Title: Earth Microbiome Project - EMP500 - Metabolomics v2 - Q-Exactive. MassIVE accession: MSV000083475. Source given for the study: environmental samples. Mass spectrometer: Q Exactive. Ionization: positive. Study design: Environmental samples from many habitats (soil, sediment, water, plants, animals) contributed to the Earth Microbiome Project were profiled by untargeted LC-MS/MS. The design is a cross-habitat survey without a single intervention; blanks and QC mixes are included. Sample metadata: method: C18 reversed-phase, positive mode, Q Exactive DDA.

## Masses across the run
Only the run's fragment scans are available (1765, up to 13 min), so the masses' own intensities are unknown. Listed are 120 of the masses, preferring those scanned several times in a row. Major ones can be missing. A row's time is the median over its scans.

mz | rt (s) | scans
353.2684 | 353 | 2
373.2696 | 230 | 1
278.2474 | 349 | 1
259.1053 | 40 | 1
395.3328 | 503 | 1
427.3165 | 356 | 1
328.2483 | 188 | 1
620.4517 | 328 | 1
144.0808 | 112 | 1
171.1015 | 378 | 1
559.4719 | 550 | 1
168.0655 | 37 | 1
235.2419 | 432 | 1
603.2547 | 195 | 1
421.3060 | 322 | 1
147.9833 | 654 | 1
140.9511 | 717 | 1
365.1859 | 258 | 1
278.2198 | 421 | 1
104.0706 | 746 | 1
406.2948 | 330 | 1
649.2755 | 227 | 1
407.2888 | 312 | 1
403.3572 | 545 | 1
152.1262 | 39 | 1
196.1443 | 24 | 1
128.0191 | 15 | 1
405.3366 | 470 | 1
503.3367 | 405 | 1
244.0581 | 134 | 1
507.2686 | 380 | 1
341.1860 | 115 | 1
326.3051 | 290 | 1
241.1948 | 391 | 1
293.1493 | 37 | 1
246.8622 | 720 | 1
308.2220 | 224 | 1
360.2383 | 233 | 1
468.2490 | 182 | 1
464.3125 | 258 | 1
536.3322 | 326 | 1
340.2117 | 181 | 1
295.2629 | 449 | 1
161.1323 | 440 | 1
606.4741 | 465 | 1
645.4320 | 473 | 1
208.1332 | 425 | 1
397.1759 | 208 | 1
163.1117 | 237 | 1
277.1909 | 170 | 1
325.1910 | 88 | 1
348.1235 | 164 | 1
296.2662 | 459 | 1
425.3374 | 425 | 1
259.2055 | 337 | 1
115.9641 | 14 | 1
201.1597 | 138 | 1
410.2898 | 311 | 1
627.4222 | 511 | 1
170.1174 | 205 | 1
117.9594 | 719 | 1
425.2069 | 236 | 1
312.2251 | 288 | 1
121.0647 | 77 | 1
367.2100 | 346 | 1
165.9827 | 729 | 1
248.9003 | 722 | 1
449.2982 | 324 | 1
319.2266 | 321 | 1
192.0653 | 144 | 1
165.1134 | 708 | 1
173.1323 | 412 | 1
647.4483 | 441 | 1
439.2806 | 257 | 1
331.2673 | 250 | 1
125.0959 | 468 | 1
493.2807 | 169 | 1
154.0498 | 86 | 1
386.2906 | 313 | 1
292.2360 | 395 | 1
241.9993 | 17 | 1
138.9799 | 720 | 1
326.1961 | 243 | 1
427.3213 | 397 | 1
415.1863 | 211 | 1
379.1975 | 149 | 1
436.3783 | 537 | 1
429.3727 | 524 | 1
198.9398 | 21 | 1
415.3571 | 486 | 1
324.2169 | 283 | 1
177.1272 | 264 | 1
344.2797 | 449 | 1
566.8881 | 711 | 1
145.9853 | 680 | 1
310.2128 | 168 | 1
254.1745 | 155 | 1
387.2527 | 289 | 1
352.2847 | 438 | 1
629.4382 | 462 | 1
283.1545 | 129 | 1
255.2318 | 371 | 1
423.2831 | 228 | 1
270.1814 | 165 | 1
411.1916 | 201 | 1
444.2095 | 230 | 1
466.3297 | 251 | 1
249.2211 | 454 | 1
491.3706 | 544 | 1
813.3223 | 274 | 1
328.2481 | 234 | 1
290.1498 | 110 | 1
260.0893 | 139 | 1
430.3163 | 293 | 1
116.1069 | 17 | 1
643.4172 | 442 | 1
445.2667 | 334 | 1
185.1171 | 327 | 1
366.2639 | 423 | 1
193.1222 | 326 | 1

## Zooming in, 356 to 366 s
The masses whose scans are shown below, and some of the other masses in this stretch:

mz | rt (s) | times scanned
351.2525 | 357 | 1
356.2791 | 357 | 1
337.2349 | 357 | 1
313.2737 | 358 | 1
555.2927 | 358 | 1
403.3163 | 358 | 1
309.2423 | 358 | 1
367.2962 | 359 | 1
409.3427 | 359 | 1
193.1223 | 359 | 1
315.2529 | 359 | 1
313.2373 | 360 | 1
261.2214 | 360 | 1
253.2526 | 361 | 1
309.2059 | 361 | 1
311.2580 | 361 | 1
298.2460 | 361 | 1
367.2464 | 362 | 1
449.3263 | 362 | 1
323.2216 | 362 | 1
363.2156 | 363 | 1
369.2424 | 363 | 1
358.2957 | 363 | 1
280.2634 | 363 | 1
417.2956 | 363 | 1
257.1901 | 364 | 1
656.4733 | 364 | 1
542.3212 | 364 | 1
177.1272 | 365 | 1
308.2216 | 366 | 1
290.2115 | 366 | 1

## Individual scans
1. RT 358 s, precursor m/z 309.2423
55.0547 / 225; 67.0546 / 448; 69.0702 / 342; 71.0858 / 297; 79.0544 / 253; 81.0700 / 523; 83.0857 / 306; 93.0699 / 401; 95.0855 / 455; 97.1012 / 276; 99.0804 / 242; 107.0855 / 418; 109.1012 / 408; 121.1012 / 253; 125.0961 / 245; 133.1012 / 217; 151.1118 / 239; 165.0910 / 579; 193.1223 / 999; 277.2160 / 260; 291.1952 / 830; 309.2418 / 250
Tentatively the lipid FA 19:3;O (C19H32O3, [M+H]+).
Assigned peaks:
  55.0547 C4H7+
  67.0546 C5H7+
  69.0702 C5H9+
  71.0858 C5H11+
  79.0544 C6H7+
  81.0700 C6H9+
  83.0857 C6H11+
  93.0699 C7H9+
  95.0855 C7H11+
  97.1012 C7H13+
  99.0804 C6H11O+
  107.0855 C8H11+
  109.1012 C8H13+
  125.0961 C8H13O+
  151.1118 C10H15O+
  165.0910 C10H13O2+
  193.1223 C12H17O2+
  277.2160 C18H29O2+ loss of CH4O
  309.2418 C19H33O3+ (precursor)

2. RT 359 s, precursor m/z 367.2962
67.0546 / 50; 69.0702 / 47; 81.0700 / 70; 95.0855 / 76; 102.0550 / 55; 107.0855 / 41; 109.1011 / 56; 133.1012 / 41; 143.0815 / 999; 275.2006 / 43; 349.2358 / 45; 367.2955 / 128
Ranked ion formulas (unconfirmed): C21H39N2O3+ 0.82. If right, neutral C21H38N2O3, [M+H]+. Under C21H39N2O3+: fragments: 275.2006 C18H27O2+, 143.0815 C6H11N2O2+, 109.1011 C8H13+, 107.0855 C8H11+, 102.0550 C4H8NO2+, 95.0855 C7H11+, 81.0700 C6H9+, 69.0702 C5H9+, 67.0546 C5H7+. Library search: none.

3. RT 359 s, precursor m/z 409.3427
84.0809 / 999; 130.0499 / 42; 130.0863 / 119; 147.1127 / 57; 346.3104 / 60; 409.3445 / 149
Likely formula C24H44N2O3 ([M+H]+, ion C24H45N2O3+).
Assigned peaks:
  84.0809 C5H10N+
  130.0499 C5H8NO3+
  130.0863 C6H12NO2+
  147.1127 C6H15N2O2+
  346.3104 C23H40NO+ loss of CH5NO2
  409.3445 C24H45N2O3+ (precursor)

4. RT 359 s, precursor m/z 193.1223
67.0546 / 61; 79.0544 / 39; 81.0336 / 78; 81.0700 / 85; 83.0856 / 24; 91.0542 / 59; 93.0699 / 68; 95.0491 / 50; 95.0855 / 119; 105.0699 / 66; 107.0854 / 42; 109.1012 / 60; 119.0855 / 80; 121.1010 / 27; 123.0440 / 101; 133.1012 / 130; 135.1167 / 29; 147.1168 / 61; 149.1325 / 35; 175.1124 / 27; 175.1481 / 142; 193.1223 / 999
Ion formula C12H17O2+; adduct and structure open.
Assigned peaks:
  67.0546 C5H7+
  79.0544 C6H7+
  81.0336 C5H5O+
  81.0700 C6H9+
  83.0856 C6H11+
  91.0542 C7H7+
  93.0699 C7H9+
  95.0491 C6H7O+ loss of C6H10O
  95.0855 C7H11+ loss of C5H6O2
  105.0699 C8H9+ loss of C4H8O2
  107.0854 C8H11+ loss of C4H6O2
  109.1012 C8H13+ loss of C4H4O2
  119.0855 C9H11+ loss of C3H6O2
  123.0440 C7H7O2+ loss of C5H10
  147.1168 C11H15+ loss of CH2O2
  149.1325 C11H17+ loss of CO2
  175.1124 C12H15O+ loss of H2O
  193.1223 C12H17O2+ (precursor)

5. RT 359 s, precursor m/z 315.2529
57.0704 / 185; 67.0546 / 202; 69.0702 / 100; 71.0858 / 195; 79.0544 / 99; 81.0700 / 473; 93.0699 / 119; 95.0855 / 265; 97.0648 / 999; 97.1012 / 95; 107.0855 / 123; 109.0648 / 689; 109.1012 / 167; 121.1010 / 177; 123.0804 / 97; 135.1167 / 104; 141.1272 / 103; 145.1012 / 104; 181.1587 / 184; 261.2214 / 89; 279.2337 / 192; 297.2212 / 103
Likely formula C18H34O4 ([M+H]+, ion C18H35O4+).
Assigned peaks:
  57.0704 C4H9+
  67.0546 C5H7+
  69.0702 C5H9+
  71.0858 C5H11+
  79.0544 C6H7+
  81.0700 C6H9+
  93.0699 C7H9+
  95.0855 C7H11+
  97.0648 C6H9O+
  97.1012 C7H13+
  107.0855 C8H11+
  109.0648 C7H9O+
  109.1012 C8H13+
  123.0804 C8H11O+
  141.1272 C9H17O+
  145.1012 C11H13+
  181.1587 C12H21O+
  261.2214 C18H29O+ loss of 3 H2O

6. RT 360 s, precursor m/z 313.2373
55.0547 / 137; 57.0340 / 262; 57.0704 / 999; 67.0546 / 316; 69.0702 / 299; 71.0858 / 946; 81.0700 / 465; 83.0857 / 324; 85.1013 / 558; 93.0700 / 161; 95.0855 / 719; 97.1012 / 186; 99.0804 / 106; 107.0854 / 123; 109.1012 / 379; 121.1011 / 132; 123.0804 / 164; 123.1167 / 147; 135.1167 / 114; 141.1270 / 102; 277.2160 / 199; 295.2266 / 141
Ion formula C18H33O4+; adduct and structure open.
Assigned peaks:
  55.0547 C4H7+
  57.0340 C3H5O+
  57.0704 C4H9+
  67.0546 C5H7+
  69.0702 C5H9+
  71.0858 C5H11+
  81.0700 C6H9+
  83.0857 C6H11+
  85.1013 C6H13+
  93.0700 C7H9+
  95.0855 C7H11+
  97.1012 C7H13+
  99.0804 C6H11O+
  107.0854 C8H11+
  109.1012 C8H13+
  123.0804 C8H11O+
  123.1167 C9H15+
  141.1270 C9H17O+
  277.2160 C18H29O2+ loss of 2 H2O
  295.2266 C18H31O3+ loss of H2O

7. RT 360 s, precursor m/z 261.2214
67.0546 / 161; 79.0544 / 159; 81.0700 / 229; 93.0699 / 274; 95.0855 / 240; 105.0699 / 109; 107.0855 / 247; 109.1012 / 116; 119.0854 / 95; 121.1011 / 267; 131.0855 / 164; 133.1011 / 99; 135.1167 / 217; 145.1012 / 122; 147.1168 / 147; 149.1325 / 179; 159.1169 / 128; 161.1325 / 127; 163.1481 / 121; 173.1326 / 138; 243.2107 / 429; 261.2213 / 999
Ion formula C18H29O+; adduct and structure open. Likely class: Fatty Acyls.
Assigned peaks:
  67.0546 C5H7+
  79.0544 C6H7+
  81.0700 C6H9+
  93.0699 C7H9+
  95.0855 C7H11+
  105.0699 C8H9+
  107.0855 C8H11+
  109.1012 C8H13+
  119.0854 C9H11+
  131.0855 C10H11+
  145.1012 C11H13+
  147.1168 C11H15+
  149.1325 C11H17+
  159.1169 C12H15+
  161.1325 C12H17+
  163.1481 C12H19+ loss of C6H10O
  173.1326 C13H17+ loss of C5H12O
  243.2107 C18H27+ loss of H2O
  261.2213 C18H29O+ (precursor)

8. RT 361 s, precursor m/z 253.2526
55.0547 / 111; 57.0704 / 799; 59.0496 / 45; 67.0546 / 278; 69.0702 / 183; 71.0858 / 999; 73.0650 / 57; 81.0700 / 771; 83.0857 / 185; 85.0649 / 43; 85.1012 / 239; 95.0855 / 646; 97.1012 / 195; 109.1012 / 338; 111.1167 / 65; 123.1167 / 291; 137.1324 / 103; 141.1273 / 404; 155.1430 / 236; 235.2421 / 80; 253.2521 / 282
Ion formula C17H33O+; adduct and structure open.
Assigned peaks:
  55.0547 C4H7+
  57.0704 C4H9+
  59.0496 C3H7O+
  67.0546 C5H7+
  69.0702 C5H9+
  71.0858 C5H11+
  73.0650 C4H9O+
  81.0700 C6H9+
  83.0857 C6H11+
  85.0649 C5H9O+
  85.1012 C6H13+
  95.0855 C7H11+
  97.1012 C7H13+
  109.1012 C8H13+
  111.1167 C8H15+
  123.1167 C9H15+
  137.1324 C10H17+
  141.1273 C9H17O+
  155.1430 C10H19O+ loss of C7H14
  235.2421 C17H31+ loss of H2O
  253.2521 C17H33O+ (precursor)

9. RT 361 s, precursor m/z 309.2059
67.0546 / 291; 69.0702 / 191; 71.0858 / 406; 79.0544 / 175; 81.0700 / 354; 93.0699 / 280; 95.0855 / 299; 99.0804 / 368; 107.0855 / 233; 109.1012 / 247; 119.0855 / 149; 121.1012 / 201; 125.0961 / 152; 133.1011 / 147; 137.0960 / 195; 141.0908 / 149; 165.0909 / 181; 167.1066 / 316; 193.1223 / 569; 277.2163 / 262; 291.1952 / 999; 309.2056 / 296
Tentatively the lipid FA 18:4;O2 (C18H28O4, [M+H]+).
Assigned peaks:
  67.0546 C5H7+
  69.0702 C5H9+
  71.0858 C5H11+
  79.0544 C6H7+
  81.0700 C6H9+
  93.0699 C7H9+
  95.0855 C7H11+
  99.0804 C6H11O+
  107.0855 C8H11+
  109.1012 C8H13+
  119.0855 C9H11+
  125.0961 C8H13O+
  137.0960 C9H13O+
  141.0908 C8H13O2+
  165.0909 C10H13O2+
  167.1066 C10H15O2+
  193.1223 C12H17O2+
  291.1952 C18H27O3+ loss of H2O
  309.2056 C18H29O4+ (precursor)

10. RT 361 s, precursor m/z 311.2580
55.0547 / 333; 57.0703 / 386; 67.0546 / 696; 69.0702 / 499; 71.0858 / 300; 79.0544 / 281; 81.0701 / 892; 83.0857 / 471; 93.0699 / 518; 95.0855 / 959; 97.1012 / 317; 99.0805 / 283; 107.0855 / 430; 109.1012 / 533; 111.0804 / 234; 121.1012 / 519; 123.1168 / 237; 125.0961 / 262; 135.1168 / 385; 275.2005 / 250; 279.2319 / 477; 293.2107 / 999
Ion formula C19H35O3+; adduct and structure open.
Assigned peaks:
  55.0547 C4H7+
  57.0703 C4H9+
  67.0546 C5H7+
  69.0702 C5H9+
  71.0858 C5H11+
  79.0544 C6H7+
  81.0701 C6H9+
  83.0857 C6H11+
  93.0699 C7H9+
  95.0855 C7H11+
  97.1012 C7H13+
  99.0805 C6H11O+
  107.0855 C8H11+
  109.1012 C8H13+
  111.0804 C7H11O+
  123.1168 C9H15+
  125.0961 C8H13O+
  279.2319 C18H31O2+ loss of CH4O

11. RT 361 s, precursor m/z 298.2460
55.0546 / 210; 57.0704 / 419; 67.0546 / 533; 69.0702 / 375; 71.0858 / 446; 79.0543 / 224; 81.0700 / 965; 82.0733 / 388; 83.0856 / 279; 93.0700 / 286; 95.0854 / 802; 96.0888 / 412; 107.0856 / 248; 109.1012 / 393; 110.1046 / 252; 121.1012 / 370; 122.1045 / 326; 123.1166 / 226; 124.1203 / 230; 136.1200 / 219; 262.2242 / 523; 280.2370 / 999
Ion formula C18H33O3+; adduct and structure open. The selected precursor is its M+1 isotope peak.

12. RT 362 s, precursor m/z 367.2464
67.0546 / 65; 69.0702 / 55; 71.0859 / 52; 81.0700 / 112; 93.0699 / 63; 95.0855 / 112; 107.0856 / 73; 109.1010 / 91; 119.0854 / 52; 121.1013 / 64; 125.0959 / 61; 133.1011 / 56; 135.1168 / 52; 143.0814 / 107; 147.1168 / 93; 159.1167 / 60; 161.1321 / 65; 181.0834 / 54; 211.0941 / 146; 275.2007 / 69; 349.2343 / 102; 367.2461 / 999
Best ion formula, uncertain: C21H35O5+. Another ion of the same compound would help confirm this.
Assigned peaks:
  67.0546 C5H7+
  69.0702 C5H9+
  71.0859 C5H11+
  81.0700 C6H9+
  93.0699 C7H9+
  95.0855 C7H11+
  107.0856 C8H11+
  109.1010 C8H13+
  119.0854 C9H11+
  125.0959 C8H13O+
  147.1168 C11H15+
  159.1167 C12H15+
  161.1321 C12H17+
  275.2007 C18H27O2+ loss of C3H8O3
  367.2461 C21H35O5+ (precursor)

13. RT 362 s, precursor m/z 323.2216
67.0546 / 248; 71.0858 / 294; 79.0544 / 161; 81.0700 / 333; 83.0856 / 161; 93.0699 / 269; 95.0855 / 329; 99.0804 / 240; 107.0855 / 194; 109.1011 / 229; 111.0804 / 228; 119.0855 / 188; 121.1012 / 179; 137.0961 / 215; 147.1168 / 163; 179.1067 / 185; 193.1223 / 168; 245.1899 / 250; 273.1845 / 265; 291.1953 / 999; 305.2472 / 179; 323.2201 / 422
Ion formula C19H31O4+; adduct and structure open.
Assigned peaks:
  67.0546 C5H7+
  71.0858 C5H11+
  79.0544 C6H7+
  81.0700 C6H9+
  83.0856 C6H11+
  93.0699 C7H9+
  95.0855 C7H11+
  99.0804 C6H11O+
  107.0855 C8H11+
  109.1011 C8H13+
  111.0804 C7H11O+
  119.0855 C9H11+
  137.0961 C9H13O+
  147.1168 C11H15+
  179.1067 C11H15O2+
  193.1223 C12H17O2+
  245.1899 C17H25O+ loss of C2H6O3
  273.1845 C18H25O2+
  291.1953 C18H27O3+ loss of CH4O
  323.2201 C19H31O4+ (precursor)

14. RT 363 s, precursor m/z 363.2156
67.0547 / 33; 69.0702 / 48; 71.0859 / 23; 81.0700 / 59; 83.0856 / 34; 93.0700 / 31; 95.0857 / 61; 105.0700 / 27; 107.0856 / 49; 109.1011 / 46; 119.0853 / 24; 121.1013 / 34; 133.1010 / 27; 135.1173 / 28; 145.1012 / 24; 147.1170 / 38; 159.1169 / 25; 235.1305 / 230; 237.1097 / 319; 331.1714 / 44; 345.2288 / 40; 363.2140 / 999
Likely formula C19H32O5 ([M+Na]+, ion C19H32NaO5+).
Assigned peaks:
  67.0547 C5H7+
  69.0702 C5H9+
  71.0859 C5H11+
  81.0700 C6H9+
  83.0856 C6H11+
  93.0700 C7H9+
  95.0857 C7H11+
  105.0700 C8H9+
  107.0856 C8H11+
  109.1011 C8H13+
  119.0853 C9H11+
  145.1012 C11H13+
  147.1170 C11H15+
  159.1169 C12H15+
  235.1305 C12H20NaO3+
  237.1097 C11H18NaO4+
  363.2140 C19H32NaO5+ (precursor)

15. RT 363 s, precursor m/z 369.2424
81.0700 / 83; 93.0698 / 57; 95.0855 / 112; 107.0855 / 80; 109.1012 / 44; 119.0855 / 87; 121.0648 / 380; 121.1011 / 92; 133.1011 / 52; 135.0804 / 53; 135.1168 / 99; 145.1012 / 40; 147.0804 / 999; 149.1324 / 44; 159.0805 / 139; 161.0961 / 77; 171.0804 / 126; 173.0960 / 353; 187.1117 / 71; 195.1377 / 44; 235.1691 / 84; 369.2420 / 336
Ion formula C24H33O3+; adduct and structure open.
Assigned peaks:
  81.0700 C6H9+
  93.0698 C7H9+
  95.0855 C7H11+
  107.0855 C8H11+
  109.1012 C8H13+
  119.0855 C9H11+
  121.0648 C8H9O+
  135.0804 C9H11O+
  145.1012 C11H13+
  147.0804 C10H11O+
  149.1324 C11H17+
  159.0805 C11H11O+
  161.0961 C11H13O+
  171.0804 C12H11O+
  173.0960 C12H13O+
  187.1117 C13H15O+
  195.1377 C12H19O2+
  235.1691 C15H23O2+
  369.2420 C24H33O3+ (precursor)
Ranked candidates:
  3-Oxochola-1,4,6-trien-24-oic acid, CC(CCC(=O)O)C1CCC2C3C=CC4=CC(=O)C=CC4(C)C3CCC12C as [M+H]+: 0.18
  7alpha-Hydroxy-3-oxochola-1,4-dien-24-oic Acid, CC(CCC(=O)O)C1CCC2C3C(O)CC4=CC(=O)C=CC4(C)C3CCC12C as [M+H-H2O]+: 0.12
  other: 0.70

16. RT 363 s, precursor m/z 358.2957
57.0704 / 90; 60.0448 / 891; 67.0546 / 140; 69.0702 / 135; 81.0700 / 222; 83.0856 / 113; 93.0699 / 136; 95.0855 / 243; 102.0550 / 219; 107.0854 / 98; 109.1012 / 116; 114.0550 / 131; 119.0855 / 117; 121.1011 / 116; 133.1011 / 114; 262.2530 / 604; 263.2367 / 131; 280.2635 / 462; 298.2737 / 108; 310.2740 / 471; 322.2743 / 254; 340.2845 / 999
Ion formula C20H40NO4+; adduct and structure open.
Assigned peaks:
  57.0704 C4H9+
  60.0448 C2H6NO+
  67.0546 C5H7+
  69.0702 C5H9+
  81.0700 C6H9+
  83.0856 C6H11+
  93.0699 C7H9+
  95.0855 C7H11+
  102.0550 C4H8NO2+
  107.0854 C8H11+
  109.1012 C8H13+
  114.0550 C5H8NO2+
  119.0855 C9H11+
  262.2530 C18H32N+
  263.2367 C18H31O+
  280.2635 C18H34NO+ loss of C2H6O3
  298.2737 C18H36NO2+ loss of C2H4O2
  310.2740 C19H36NO2+ loss of CH4O2
  322.2743 C20H36NO2+ loss of 2 H2O
  340.2845 C20H38NO3+ loss of H2O

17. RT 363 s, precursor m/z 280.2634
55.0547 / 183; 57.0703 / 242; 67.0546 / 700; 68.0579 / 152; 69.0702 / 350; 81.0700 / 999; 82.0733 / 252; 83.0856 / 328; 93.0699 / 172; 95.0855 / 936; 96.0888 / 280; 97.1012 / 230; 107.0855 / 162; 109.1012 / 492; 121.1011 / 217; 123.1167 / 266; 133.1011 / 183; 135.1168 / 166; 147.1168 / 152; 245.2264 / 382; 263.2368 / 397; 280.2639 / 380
Ion formula C18H34NO+; adduct and structure open.
Assigned peaks:
  55.0547 C4H7+
  57.0703 C4H9+
  67.0546 C5H7+
  69.0702 C5H9+
  81.0700 C6H9+
  83.0856 C6H11+
  93.0699 C7H9+
  95.0855 C7H11+
  97.1012 C7H13+
  107.0855 C8H11+
  109.1012 C8H13+
  123.1167 C9H15+
  147.1168 C11H15+
  245.2264 C18H29+ loss of H2O + NH3
  263.2368 C18H31O+ loss of NH3
  280.2639 C18H34NO+ (precursor)

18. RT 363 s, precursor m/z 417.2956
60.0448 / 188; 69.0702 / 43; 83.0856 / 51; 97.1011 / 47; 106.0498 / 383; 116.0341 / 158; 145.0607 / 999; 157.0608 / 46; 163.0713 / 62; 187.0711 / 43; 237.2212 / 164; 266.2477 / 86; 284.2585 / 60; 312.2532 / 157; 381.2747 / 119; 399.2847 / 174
Likely formula C21H40N2O6 ([M+H]+, ion C21H41N2O6+).
Assigned peaks:
  60.0448 C2H6NO+
  69.0702 C5H9+
  83.0856 C6H11+
  97.1011 C7H13+
  106.0498 C3H8NO3+
  116.0341 C4H6NO3+
  145.0607 C5H9N2O3+
  157.0608 C6H9N2O3+
  163.0713 C5H11N2O4+
  187.0711 C7H11N2O4+
  237.2212 C16H29O+
  266.2477 C17H32NO+
  284.2585 C17H34NO2+
  312.2532 C18H34NO3+
  381.2747 C21H37N2O4+ loss of 2 H2O
  399.2847 C21H39N2O5+ loss of H2O
Ranked candidates for C21H40N2O6 [M+H]+:
  CCCCCCCCCCCCCC(O)CC(=O)NCC(=O)NC(CO)C(=O)O (in silico): 0.15
  CC(C)CCCCCCCCCCC(O)CC(=O)NCC(=O)NC(CO)C(=O)O (in silico): 0.06
  other: 0.79

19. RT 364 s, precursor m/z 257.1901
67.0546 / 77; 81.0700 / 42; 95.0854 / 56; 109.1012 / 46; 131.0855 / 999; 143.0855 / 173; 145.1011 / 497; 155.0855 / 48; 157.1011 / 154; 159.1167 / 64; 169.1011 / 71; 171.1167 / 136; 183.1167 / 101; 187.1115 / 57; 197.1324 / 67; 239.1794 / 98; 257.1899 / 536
Ion formula C18H25O+; adduct and structure open.
Assigned peaks:
  67.0546 C5H7+
  81.0700 C6H9+
  95.0854 C7H11+
  109.1012 C8H13+
  131.0855 C10H11+
  143.0855 C11H11+
  145.1011 C11H13+
  155.0855 C12H11+
  157.1011 C12H13+
  159.1167 C12H15+ loss of C6H10O
  169.1011 C13H13+ loss of C5H12O
  171.1167 C13H15+ loss of C5H10O
  183.1167 C14H15+ loss of C4H10O
  187.1115 C13H15O+ loss of C5H10
  197.1324 C15H17+ loss of C3H8O
  239.1794 C18H23+ loss of H2O
  257.1899 C18H25O+ (precursor)

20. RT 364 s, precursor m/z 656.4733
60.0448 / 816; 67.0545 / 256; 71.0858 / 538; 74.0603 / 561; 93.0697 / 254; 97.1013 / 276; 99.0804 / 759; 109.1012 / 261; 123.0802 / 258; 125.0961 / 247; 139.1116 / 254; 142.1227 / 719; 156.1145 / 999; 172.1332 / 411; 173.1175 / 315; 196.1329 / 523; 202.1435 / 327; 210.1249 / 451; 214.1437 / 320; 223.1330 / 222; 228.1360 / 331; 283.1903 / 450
Ranked ion formulas (unconfirmed): C36H66NO9+ 0.75. Under C36H66NO9+: assigned product ions: 283.1903 C16H27O4+, 223.1330 C13H19O3+, 214.1437 C11H20NO3+, 202.1435 C10H20NO3+, 196.1329 C11H18NO2+, 173.1175 C9H17O3+, 172.1332 C9H18NO2+, 139.1116 C9H15O+, 125.0961 C8H13O+, 123.0802 C8H11O+, 109.1012 C8H13+, 99.0804 C6H11O+, 97.1013 C7H13+, 93.0697 C7H9+, 71.0858 C5H11+, 67.0545 C5H7+. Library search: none.

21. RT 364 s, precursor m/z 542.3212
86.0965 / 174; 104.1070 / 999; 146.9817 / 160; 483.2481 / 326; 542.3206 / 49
Likely formula C26H50NO7P ([M+Na]+, ion C26H50NNaO7P+).
Assigned peaks:
  86.0965 C5H12N+
  104.1070 C5H14NO+
  146.9817 C2H5NaO4P+
  483.2481 C23H41NaO7P+ loss of C3H9N
  542.3206 C26H50NNaO7P+ (precursor)

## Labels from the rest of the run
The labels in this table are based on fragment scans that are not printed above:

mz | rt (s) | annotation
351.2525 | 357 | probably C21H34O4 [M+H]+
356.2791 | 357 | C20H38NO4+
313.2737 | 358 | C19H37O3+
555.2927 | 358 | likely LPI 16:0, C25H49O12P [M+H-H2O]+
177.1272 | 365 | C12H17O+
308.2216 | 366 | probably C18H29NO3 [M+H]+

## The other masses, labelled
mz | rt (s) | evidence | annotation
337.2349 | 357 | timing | probably [M+Na]+ of the molecule that gives 315.2529 (C18H34O4)
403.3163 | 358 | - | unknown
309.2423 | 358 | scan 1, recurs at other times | tentatively FA 19:3;O, C19H32O3 [M+H]+ (perhaps background, or a peak's tail)
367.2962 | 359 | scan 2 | unknown
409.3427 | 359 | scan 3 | probably C24H44N2O3 [M+H]+
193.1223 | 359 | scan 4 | C12H17O2+
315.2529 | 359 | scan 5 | probably C18H34O4 [M+H]+
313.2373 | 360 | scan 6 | C18H33O4+
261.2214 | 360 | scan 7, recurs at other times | C18H29O+ (perhaps background, or a peak's tail)
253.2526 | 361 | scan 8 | C17H33O+
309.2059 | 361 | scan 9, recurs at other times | tentatively FA 18:4;O2, C18H28O4 [M+H]+ (perhaps background, or a peak's tail)
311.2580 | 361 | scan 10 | C19H35O3+
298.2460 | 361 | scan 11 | perhaps an isotope peak of C18H33O3+
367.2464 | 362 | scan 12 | tentatively C21H35O5+
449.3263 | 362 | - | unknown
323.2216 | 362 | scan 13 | C19H31O4+
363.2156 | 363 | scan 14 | probably C19H32O5 [M+Na]+
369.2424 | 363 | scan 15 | C24H33O3+
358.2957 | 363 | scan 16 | C20H40NO4+
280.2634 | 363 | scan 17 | C18H34NO+
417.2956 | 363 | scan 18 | probably C21H40N2O6 [M+H]+
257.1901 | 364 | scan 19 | C18H25O+
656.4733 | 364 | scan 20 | unknown
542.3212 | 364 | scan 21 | probably C26H50NO7P [M+Na]+
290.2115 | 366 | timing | probably [M+H-H2O]+ of the molecule that gives 308.2216 (C18H29NO3)

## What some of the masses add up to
- At 359 s, 2 masses probably come from one molecule, C18H34O4: 315.2529 [M+H]+ and 337.2349 [M+Na]+.
- At 366 s, 2 masses probably come from one molecule, C18H29NO3: 308.2216 [M+H]+ and 290.2115 [M+H-H2O]+.